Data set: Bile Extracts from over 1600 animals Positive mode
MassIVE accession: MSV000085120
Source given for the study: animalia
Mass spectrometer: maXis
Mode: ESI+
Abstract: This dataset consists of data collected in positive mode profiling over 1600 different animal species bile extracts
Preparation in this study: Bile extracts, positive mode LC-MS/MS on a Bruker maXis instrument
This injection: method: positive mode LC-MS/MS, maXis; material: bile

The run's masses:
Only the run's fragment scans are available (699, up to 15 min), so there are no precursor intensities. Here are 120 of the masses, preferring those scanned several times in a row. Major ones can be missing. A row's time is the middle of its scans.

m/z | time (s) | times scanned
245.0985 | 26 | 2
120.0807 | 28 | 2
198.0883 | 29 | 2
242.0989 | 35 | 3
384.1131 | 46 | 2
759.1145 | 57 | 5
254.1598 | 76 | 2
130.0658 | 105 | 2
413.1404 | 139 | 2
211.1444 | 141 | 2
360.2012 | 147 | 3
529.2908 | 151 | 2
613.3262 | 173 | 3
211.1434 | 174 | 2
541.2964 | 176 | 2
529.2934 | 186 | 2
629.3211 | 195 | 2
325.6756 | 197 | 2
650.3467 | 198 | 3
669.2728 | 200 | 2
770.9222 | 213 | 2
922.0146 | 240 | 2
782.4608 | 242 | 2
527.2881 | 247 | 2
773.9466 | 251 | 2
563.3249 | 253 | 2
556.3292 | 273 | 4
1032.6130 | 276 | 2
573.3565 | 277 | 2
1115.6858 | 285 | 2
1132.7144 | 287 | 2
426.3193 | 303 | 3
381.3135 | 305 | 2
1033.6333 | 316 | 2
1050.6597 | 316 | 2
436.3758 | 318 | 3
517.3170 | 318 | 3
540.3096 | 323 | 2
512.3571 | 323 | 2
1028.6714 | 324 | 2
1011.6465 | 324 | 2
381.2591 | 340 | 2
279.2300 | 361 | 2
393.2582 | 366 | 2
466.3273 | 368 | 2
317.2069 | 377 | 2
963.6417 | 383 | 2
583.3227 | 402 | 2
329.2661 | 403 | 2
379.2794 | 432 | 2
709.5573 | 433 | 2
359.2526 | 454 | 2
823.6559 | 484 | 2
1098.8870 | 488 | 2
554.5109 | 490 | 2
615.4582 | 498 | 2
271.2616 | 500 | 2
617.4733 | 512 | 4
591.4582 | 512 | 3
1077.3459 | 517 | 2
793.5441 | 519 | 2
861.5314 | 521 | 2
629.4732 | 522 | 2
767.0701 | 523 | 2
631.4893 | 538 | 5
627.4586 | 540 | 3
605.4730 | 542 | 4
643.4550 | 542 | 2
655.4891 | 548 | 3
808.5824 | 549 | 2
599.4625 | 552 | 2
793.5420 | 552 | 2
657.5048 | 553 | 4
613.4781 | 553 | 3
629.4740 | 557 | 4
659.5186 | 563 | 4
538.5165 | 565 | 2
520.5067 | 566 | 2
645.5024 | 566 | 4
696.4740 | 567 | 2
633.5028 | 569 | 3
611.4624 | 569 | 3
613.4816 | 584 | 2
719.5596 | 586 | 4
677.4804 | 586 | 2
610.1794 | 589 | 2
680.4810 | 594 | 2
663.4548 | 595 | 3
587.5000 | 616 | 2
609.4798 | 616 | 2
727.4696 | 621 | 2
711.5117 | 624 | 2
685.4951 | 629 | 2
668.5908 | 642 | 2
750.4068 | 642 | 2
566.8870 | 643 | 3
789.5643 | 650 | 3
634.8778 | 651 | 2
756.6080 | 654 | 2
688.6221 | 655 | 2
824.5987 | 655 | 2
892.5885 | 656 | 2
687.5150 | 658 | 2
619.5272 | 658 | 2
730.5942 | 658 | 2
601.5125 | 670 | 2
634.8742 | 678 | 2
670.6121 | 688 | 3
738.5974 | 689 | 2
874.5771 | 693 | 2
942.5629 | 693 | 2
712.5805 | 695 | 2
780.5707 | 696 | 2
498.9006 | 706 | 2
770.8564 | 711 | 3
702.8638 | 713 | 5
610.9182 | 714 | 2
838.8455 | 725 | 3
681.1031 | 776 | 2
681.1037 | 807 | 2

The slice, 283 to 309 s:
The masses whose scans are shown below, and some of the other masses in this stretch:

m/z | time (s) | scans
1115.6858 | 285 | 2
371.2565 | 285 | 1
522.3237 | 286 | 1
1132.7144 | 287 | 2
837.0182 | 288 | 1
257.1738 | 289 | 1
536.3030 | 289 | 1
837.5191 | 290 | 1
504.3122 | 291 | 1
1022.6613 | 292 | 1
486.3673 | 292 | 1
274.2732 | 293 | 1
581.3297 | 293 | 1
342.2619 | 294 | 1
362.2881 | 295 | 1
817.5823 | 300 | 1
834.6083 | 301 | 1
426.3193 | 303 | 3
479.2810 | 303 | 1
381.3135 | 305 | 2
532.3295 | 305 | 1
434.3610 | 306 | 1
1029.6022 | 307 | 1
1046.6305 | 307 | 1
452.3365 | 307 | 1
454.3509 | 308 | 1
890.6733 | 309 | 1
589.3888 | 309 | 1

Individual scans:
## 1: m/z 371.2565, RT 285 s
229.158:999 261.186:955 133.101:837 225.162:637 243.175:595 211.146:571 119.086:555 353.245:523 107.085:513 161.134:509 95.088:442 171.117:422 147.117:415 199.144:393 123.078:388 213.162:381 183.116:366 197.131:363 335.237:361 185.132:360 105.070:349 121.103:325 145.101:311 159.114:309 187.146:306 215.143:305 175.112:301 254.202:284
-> Ion formula C24H35O3+; adduct and structure open. Estimated probability 1.00. Class: Steroids and steroid derivatives.
Structure candidates for C24H38O5 [M+H-2H2O]+, most likely first: 3-Dehydrocholic acid, CC(CCC(=O)O)C1CCC2C3C(O)CC4CC(=O)CCC4(C)C3CC(O)C12C 0.08; CC(CCC(=O)O)C1CCC2C3CCC4CC(O)CC(=O)C4(C)C3CC(O)C12C 0.07; other 0.85
Peak formulas, by exact mass: 105.070 = C8H9+; 107.085 = C8H11+; 119.086 = C9H11+; 121.103 = C9H13+; 133.101 = C10H13+; 145.101 = C11H13+; 147.117 = C11H15+; 161.134 = C12H17+; 171.117 = C13H15+; 175.112 = C12H15O+; 183.116 = C14H15+; 185.132 = C14H17+; 187.146 = C14H19+; 197.131 = C15H17+; 211.146 = C16H19+; 213.162 = C16H21+; 215.143 = C15H19O+; 225.162 = C17H21+; 229.158 = C16H21O+; 243.175 = C17H23O+; 261.186 = C17H25O2+; 335.237 = C24H31O+ loss of 2 H2O; 353.245 = C24H33O2+ loss of H2O

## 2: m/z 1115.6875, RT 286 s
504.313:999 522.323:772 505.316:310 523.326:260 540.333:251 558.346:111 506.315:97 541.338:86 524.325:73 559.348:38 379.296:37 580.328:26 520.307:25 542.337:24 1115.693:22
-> Ion formula C58H103N2O14S2+; adduct and structure open. Some main peaks are unassigned, so the spectrum may be mixed.

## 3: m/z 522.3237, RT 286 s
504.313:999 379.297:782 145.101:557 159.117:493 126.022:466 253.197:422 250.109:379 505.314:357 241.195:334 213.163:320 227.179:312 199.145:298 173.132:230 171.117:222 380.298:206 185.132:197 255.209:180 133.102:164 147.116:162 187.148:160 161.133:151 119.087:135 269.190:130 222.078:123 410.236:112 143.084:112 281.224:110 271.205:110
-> Level 3: related to the [M+H-2H2O]+ ion of Taurocholic acid, CC(CCC(O)=NCCS(=O)(=O)O)C1CCC2C3C(O)CC4CC(O)CCC4(C)C3CC(O)C12C, with +C3H6 (+42.0470 Da). Ion formula C29H48NO5S+. The link is tentative.
Peak formulas, by exact mass: 119.087 = C9H11+; 126.022 = C2H8NO3S+; 133.102 = C10H13+; 143.084 = C11H11+; 145.101 = C11H13+; 147.116 = C11H15+; 159.117 = C12H15+; 161.133 = C12H17+; 171.117 = C13H15+; 173.132 = C13H17+; 185.132 = C14H17+; 187.148 = C14H19+; 213.163 = C16H21+; 227.179 = C17H23+; 241.195 = C18H25+; 255.209 = C19H27+; 271.205 = C19H27O+; 281.224 = C21H29+; 379.297 = C27H39O+; 410.236 = C22H36NO4S+; 504.313 = C29H46NO4S+ loss of H2O

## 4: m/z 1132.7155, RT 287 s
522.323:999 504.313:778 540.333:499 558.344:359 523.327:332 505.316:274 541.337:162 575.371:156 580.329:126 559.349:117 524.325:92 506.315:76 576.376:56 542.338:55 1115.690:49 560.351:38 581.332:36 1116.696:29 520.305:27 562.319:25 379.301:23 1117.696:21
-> Ion formula C58H106N3O14S2+; adduct and structure open. Another ion of the same compound would help confirm this. Some main peaks are unassigned, so the spectrum may be mixed.

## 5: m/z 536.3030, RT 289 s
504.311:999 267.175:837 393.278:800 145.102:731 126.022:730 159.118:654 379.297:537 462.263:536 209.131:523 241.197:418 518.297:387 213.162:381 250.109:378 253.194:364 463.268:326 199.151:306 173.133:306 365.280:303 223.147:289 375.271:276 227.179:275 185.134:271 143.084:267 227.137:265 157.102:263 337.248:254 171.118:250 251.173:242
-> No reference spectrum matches. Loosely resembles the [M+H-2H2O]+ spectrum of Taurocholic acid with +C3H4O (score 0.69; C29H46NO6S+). Ranked ion formulas (unconfirmed): C29H46NO6S+ 0.34. Precursor loses H2O to 518.297.

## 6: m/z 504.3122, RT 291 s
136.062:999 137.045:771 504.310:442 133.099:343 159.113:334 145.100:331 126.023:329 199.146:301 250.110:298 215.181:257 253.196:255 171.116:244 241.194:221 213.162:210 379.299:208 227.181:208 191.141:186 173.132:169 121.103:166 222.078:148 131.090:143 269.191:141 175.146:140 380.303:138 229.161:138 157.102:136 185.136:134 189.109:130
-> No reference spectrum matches. No confident formula. Low-mass fragments fit 121.103 C9H13+.

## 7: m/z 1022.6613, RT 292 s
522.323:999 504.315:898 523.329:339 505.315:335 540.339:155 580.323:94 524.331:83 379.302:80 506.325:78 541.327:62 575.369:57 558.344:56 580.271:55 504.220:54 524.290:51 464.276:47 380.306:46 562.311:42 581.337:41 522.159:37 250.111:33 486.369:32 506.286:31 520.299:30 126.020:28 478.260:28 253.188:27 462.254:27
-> Tentative composition C56H93N3NaO12+. Another ion of the same compound would help confirm this. Some main peaks are unassigned, so the spectrum may be mixed.

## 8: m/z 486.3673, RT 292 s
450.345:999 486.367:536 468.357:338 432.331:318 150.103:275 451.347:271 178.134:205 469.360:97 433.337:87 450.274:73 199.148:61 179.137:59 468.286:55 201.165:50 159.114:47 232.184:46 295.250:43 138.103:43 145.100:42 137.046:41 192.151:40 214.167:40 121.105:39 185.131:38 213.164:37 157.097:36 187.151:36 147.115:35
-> Tentative composition C29H48N3O3+. Estimated probability 0.54.
Peak formulas, by exact mass: 138.103 = C7H12N3+; 145.100 = C11H13+; 150.103 = C8H12N3+; 159.114 = C7H15N2O2+; 178.134 = C10H16N3+; 199.148 = C15H19+; 201.165 = C15H21+; 433.337 = C26H45N2O3+ loss of C3H3N; 450.345 = C29H44N3O+ loss of 2 H2O; 468.357 = C29H46N3O2+ loss of H2O; 486.367 = precursor

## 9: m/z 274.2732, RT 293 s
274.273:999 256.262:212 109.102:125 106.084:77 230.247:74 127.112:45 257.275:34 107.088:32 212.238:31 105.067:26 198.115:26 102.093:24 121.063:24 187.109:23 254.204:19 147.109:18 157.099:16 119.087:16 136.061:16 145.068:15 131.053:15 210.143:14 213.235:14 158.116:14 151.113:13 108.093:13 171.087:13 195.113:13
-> Tentative composition C16H36NO2+. Estimated probability 0.86.
Structure candidates, most likely first: Lauryldiethanolamine, CCCCCCCCCCCCN(CCO)CCO as [M+H]+ 0.06; Palmitic acid, CCCCCCCCCCCCCCCC(=O)O as [M+NH4]+ 0.06; other 0.88
Peak formulas, by exact mass: 109.102 = C8H13+; 127.112 = C8H15O+; 212.238 = C14H30N+ loss of C2H6O2; 230.247 = C14H32NO+ loss of C2H4O; 256.262 = C16H34NO+ loss of H2O; 274.273 = precursor

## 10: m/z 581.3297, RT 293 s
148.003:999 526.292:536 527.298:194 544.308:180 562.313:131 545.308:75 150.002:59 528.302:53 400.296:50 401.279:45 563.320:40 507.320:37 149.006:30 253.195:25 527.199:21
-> C29H51NNaO7S+; most likely C29H51NO7S as [M+Na]+. No structure assigned. Estimated probability 0.86. Class: Steroids and steroid derivatives. What was isolated is the M+1 isotope of that ion.

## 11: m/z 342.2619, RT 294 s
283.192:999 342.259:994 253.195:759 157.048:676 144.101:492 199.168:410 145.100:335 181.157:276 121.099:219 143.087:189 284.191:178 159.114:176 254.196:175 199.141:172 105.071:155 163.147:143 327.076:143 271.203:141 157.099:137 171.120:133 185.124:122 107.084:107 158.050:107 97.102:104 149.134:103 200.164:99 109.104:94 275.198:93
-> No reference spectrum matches. No confident formula. Precursor loses C3H9N to 283.192. Low-mass fragments fit 149.134 C11H17+, 97.102 C7H13+.

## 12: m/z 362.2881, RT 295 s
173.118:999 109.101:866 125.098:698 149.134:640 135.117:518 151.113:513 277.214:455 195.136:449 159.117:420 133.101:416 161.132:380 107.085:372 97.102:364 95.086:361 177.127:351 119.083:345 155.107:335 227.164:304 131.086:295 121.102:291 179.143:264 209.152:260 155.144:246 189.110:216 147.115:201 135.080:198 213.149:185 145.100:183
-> Tentative composition C19H40NO5+. Estimated probability 0.76.
Peak formulas, by exact mass: 95.086 = C7H11+; 97.102 = C7H13+; 107.085 = C8H11+; 109.101 = C8H13+; 121.102 = C9H13+; 131.086 = C10H11+; 133.101 = C10H13+; 135.080 = C9H11O+; 135.117 = C10H15+; 145.100 = C11H13+; 147.115 = C11H15+; 149.134 = C11H17+; 155.107 = C9H15O2+; 155.144 = C10H19O+; 159.117 = C12H15+; 161.132 = C12H17+; 173.118 = C9H17O3+; 177.127 = C12H17O+; 179.143 = C12H19O+; 189.110 = C9H17O4+; 195.136 = C12H19O2+; 277.214 = C18H29O2+

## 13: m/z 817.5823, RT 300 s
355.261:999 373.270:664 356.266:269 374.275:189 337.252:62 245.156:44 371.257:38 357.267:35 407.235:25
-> Ion formula C48H81O10+; adduct and structure open. Estimated probability 1.00. Class: Steroids and steroid derivatives.
Peak formulas, by exact mass: 245.156 = C16H21O2+; 337.252 = C24H33O+; 355.261 = C24H35O2+; 373.270 = C24H37O3+

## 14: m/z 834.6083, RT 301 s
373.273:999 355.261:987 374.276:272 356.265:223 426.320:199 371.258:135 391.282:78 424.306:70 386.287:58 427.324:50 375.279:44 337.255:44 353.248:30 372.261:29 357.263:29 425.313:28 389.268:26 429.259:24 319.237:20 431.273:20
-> Ion formula C48H84NO10+; adduct and structure open. Estimated probability 0.97. Class: Steroids and steroid derivatives.
Peak formulas, by exact mass: 355.261 = C24H35O2+; 371.258 = C24H35O3+; 373.273 = C24H37O3+; 391.282 = C24H39O4+; 424.306 = C24H42NO5+

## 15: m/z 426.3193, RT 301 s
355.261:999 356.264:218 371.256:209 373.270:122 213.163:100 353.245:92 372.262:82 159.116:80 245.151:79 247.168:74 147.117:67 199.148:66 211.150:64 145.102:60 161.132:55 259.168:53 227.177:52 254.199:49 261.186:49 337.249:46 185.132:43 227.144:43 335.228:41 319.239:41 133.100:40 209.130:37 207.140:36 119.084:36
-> C24H40O5, [M+NH4]+: cholic acid or an isomer (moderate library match). CC(CCC(=O)O)C1CCC2C3C(O)CC4CC(O)CCC4(C)C3CC(O)C12C. (Steroids and steroid derivatives).
Peak formulas, by exact mass: 119.084 = C9H11+; 133.100 = C10H13+; 145.102 = C11H13+; 147.117 = C11H15+; 159.116 = C12H15+; 161.132 = C12H17+; 185.132 = C14H17+; 199.148 = C15H19+; 211.150 = C16H19+; 213.163 = C16H21+; 227.144 = C16H19O+; 227.177 = C17H23+; 337.249 = C24H33O+; 355.261 = C24H35O2+; 373.270 = C24H37O3+ loss of 2 H2O + NH3

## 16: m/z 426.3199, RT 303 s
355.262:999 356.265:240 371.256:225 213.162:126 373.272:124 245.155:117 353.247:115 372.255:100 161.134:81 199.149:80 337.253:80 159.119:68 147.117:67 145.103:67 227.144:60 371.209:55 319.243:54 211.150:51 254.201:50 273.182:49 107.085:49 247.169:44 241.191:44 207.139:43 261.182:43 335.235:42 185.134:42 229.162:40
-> Likely cholic acid, CC(CCC(=O)O)C1CCC2C3C(O)CC4CC(O)CCC4(C)C3CC(O)C12C or a close isomer (C24H40O5, [M+NH4]+). Estimated probability 0.72. Class: Steroids and steroid derivatives. This scan alone may not settle the call.
Structure candidates for C24H40O5 [M+NH4]+, most likely first: cholic acid, CC(CCC(=O)O)C1CCC2C3C(O)CC4CC(O)CCC4(C)C3CC(O)C12C 0.08; 1beta,3alpha,7alpha-Trihydroxy-5beta-cholan-24-oic Acid, CC(CCC(=O)O)C1CCC2C3C(O)CC4CC(O)CC(O)C4(C)C3CCC12C 0.03; other 0.89
Peak formulas, by exact mass: 107.085 = C8H11+; 147.117 = C11H15+; 161.134 = C12H17+; 185.134 = C14H17+; 199.149 = C15H19+; 207.139 = C13H19O2+; 211.150 = C16H19+; 213.162 = C16H21+; 227.144 = C16H19O+; 337.253 = C24H33O+; 355.262 = C24H35O2+; 373.272 = C24H37O3+ loss of 2 H2O + NH3

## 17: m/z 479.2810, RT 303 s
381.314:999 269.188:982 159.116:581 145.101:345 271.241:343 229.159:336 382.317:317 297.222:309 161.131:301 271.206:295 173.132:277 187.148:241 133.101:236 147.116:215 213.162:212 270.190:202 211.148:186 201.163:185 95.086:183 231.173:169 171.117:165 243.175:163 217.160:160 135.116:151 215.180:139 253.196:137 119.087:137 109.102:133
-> Tentative composition C27H43O5S+. This scan alone may not settle the call. Estimated probability 0.76.
Peak formulas, by exact mass: 95.086 = C7H11+; 109.102 = C8H13+; 119.087 = C9H11+; 133.101 = C10H13+; 135.116 = C10H15+; 145.101 = C11H13+; 147.116 = C11H15+; 159.116 = C12H15+; 161.131 = C12H17+; 171.117 = C13H15+; 173.132 = C13H17+; 187.148 = C14H19+; 201.163 = C15H21+; 211.148 = C16H19+; 213.162 = C16H21+; 231.173 = C16H23O+; 269.188 = C19H25O+; 271.241 = C20H31+; 381.314 = C27H41O+ loss of H2O4S

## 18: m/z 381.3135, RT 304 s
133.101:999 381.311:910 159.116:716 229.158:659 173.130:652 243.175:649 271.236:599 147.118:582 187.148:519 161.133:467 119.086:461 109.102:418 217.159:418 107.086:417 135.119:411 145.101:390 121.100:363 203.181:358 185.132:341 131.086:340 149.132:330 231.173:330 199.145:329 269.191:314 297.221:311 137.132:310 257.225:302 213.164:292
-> Ion formula C27H41O+; adduct and structure open. Estimated probability 0.95. Class: Steroids and steroid derivatives.
Peak formulas, by exact mass: 107.086 = C8H11+; 109.102 = C8H13+; 119.086 = C9H11+; 121.100 = C9H13+; 131.086 = C10H11+; 133.101 = C10H13+; 137.132 = C10H17+; 145.101 = C11H13+; 147.118 = C11H15+; 149.132 = C11H17+; 159.116 = C12H15+; 161.133 = C12H17+; 173.130 = C13H17+; 185.132 = C14H17+; 187.148 = C14H19+; 203.181 = C15H23+; 213.164 = C16H21+; 217.159 = C15H21O+; 229.158 = C16H21O+; 231.173 = C16H23O+; 243.175 = C17H23O+; 257.225 = C19H29+; 269.191 = C19H25O+; 297.221 = C21H29O+ loss of C6H12; 381.311 = precursor

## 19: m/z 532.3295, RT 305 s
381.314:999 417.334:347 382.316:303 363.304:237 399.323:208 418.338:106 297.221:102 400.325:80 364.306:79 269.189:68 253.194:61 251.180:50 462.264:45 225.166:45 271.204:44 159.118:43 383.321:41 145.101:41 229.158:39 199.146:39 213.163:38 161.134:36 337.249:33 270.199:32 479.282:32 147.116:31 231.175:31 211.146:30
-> Tentative composition C27H50NO7S+.

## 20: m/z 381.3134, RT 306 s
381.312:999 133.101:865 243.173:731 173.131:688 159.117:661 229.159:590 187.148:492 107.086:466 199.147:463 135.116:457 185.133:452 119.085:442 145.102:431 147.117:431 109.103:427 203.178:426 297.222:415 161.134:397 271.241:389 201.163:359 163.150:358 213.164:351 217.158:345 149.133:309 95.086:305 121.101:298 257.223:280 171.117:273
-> Ion formula C27H41O+; adduct and structure open. Estimated probability 0.95. Class: Steroids and steroid derivatives.
Peak formulas, by exact mass: 95.086 = C7H11+; 107.086 = C8H11+; 109.103 = C8H13+; 119.085 = C9H11+; 121.101 = C9H13+; 133.101 = C10H13+; 135.116 = C10H15+; 145.102 = C11H13+; 147.117 = C11H15+; 149.133 = C11H17+; 159.117 = C12H15+; 161.134 = C12H17+; 163.150 = C12H19+; 171.117 = C13H15+; 173.131 = C13H17+; 185.133 = C14H17+; 187.148 = C14H19+; 199.147 = C15H19+; 201.163 = C15H21+; 203.178 = C15H23+; 213.164 = C16H21+; 217.158 = C15H21O+; 229.159 = C16H21O+; 243.173 = C17H23O+; 271.241 = C20H31+; 297.222 = C21H29O+ loss of C6H12

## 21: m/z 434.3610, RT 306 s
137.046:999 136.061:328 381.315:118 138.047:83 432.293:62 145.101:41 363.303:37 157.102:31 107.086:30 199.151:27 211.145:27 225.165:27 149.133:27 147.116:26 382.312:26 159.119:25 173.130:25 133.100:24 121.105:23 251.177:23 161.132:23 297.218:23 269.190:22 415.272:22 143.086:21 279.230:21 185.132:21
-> Tentative composition C27H48NO3+. Estimated probability 0.58.
Peak formulas, by exact mass: 145.101 = C11H13+; 381.315 = C27H41O+ loss of 2 H2O + NH3

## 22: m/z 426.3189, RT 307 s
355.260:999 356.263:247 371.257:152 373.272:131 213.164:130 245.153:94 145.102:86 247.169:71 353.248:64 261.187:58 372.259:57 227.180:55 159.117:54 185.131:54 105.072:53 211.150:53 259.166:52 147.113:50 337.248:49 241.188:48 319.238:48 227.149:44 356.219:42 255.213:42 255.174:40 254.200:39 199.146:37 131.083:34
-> C24H44NO5+; most likely C24H40O5 as [M+NH4]+. No structure assigned. Estimated probability 0.84. Class: Steroids and steroid derivatives. This scan alone may not settle the call.
Structure candidates for C24H40O5 [M+NH4]+, most likely first: Muricholic acid, CC(CCC(=O)O)C1CCC2C3C(O)C(O)C4CC(O)CCC4(C)C3CCC12C 0.21; cholic acid, CC(CCC(=O)O)C1CCC2C3C(O)CC4CC(O)CCC4(C)C3CC(O)C12C 0.05; 1beta,3alpha,7alpha-Trihydroxy-5beta-cholan-24-oic Acid, CC(CCC(=O)O)C1CCC2C3C(O)CC4CC(O)CC(O)C4(C)C3CCC12C 0.04; 1,3,12-Trihydroxycholan-24-oic acid, CC(CCC(=O)O)C1CCC2C3CCC4CC(O)CC(O)C4(C)C3CC(O)C12C 0.03; other 0.67
Peak formulas, by exact mass: 145.102 = C11H13+; 159.117 = C12H15+; 185.131 = C14H17+; 211.150 = C16H19+; 213.164 = C16H21+; 227.180 = C17H23+; 355.260 = C24H35O2+; 373.272 = C24H37O3+ loss of 2 H2O + NH3

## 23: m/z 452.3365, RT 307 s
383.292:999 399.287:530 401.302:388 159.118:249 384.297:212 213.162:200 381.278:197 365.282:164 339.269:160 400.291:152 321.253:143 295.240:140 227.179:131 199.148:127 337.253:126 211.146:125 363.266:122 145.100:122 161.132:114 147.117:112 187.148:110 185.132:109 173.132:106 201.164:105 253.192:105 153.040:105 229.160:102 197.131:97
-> Tentative composition C26H46NO5+. Estimated probability 0.80.
Peak formulas, by exact mass: 145.100 = C11H13+; 147.117 = C11H15+; 159.118 = C12H15+; 161.132 = C12H17+; 173.132 = C13H17+; 185.132 = C14H17+; 187.148 = C14H19+; 197.131 = C15H17+; 199.148 = C15H19+; 201.164 = C15H21+; 211.146 = C16H19+; 213.162 = C16H21+; 227.179 = C17H23+; 229.160 = C16H21O+; 337.253 = C24H33O+; 339.269 = C24H35O+; 363.266 = C26H35O+; 381.278 = C26H37O2+; 399.287 = C26H39O3+ loss of 2 H2O + NH3

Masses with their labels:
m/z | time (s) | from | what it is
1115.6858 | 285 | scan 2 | probably C58H103N2O14S2+ (the spectrum may be mixed)
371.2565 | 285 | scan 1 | C24H35O3+
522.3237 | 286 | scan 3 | C29H48NO5S+
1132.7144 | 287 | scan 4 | probably C58H106N3O14S2+ (the spectrum may be mixed)
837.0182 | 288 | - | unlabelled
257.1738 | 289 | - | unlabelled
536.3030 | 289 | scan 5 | unlabelled
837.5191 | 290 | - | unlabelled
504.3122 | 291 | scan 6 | unlabelled
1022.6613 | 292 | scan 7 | tentatively C56H93N3NaO12+ (the spectrum may be mixed)
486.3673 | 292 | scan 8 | tentatively C29H48N3O3+
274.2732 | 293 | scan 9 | tentatively C16H36NO2+
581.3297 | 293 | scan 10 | perhaps an isotope peak of C29H51NNaO7S+
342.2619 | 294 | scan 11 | unlabelled
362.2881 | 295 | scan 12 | tentatively C19H40NO5+
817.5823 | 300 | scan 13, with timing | probably [2M+H]+ of the molecule that gives 426.3193 (likely cholic acid or an isomer)
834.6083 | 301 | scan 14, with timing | probably [2M+NH4]+ of the molecule that gives 426.3193 (likely cholic acid or an isomer)
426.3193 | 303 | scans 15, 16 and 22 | likely cholic acid or an isomer, C24H40O5 [M+NH4]+
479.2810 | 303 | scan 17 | tentatively C27H43O5S+
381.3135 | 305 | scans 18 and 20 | C27H41O+
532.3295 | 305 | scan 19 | tentatively C27H50NO7S+
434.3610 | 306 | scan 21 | tentatively C27H48NO3+
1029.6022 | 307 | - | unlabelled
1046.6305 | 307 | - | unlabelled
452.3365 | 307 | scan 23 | tentatively C26H46NO5+
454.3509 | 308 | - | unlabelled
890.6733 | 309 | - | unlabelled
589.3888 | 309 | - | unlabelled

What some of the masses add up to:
- At 303 s, 3 masses probably come from one molecule, likely cholic acid or an isomer (C24H40O5): 426.3193 [M+NH4]+, 817.5823 [2M+H]+ and 834.6083 [2M+NH4]+.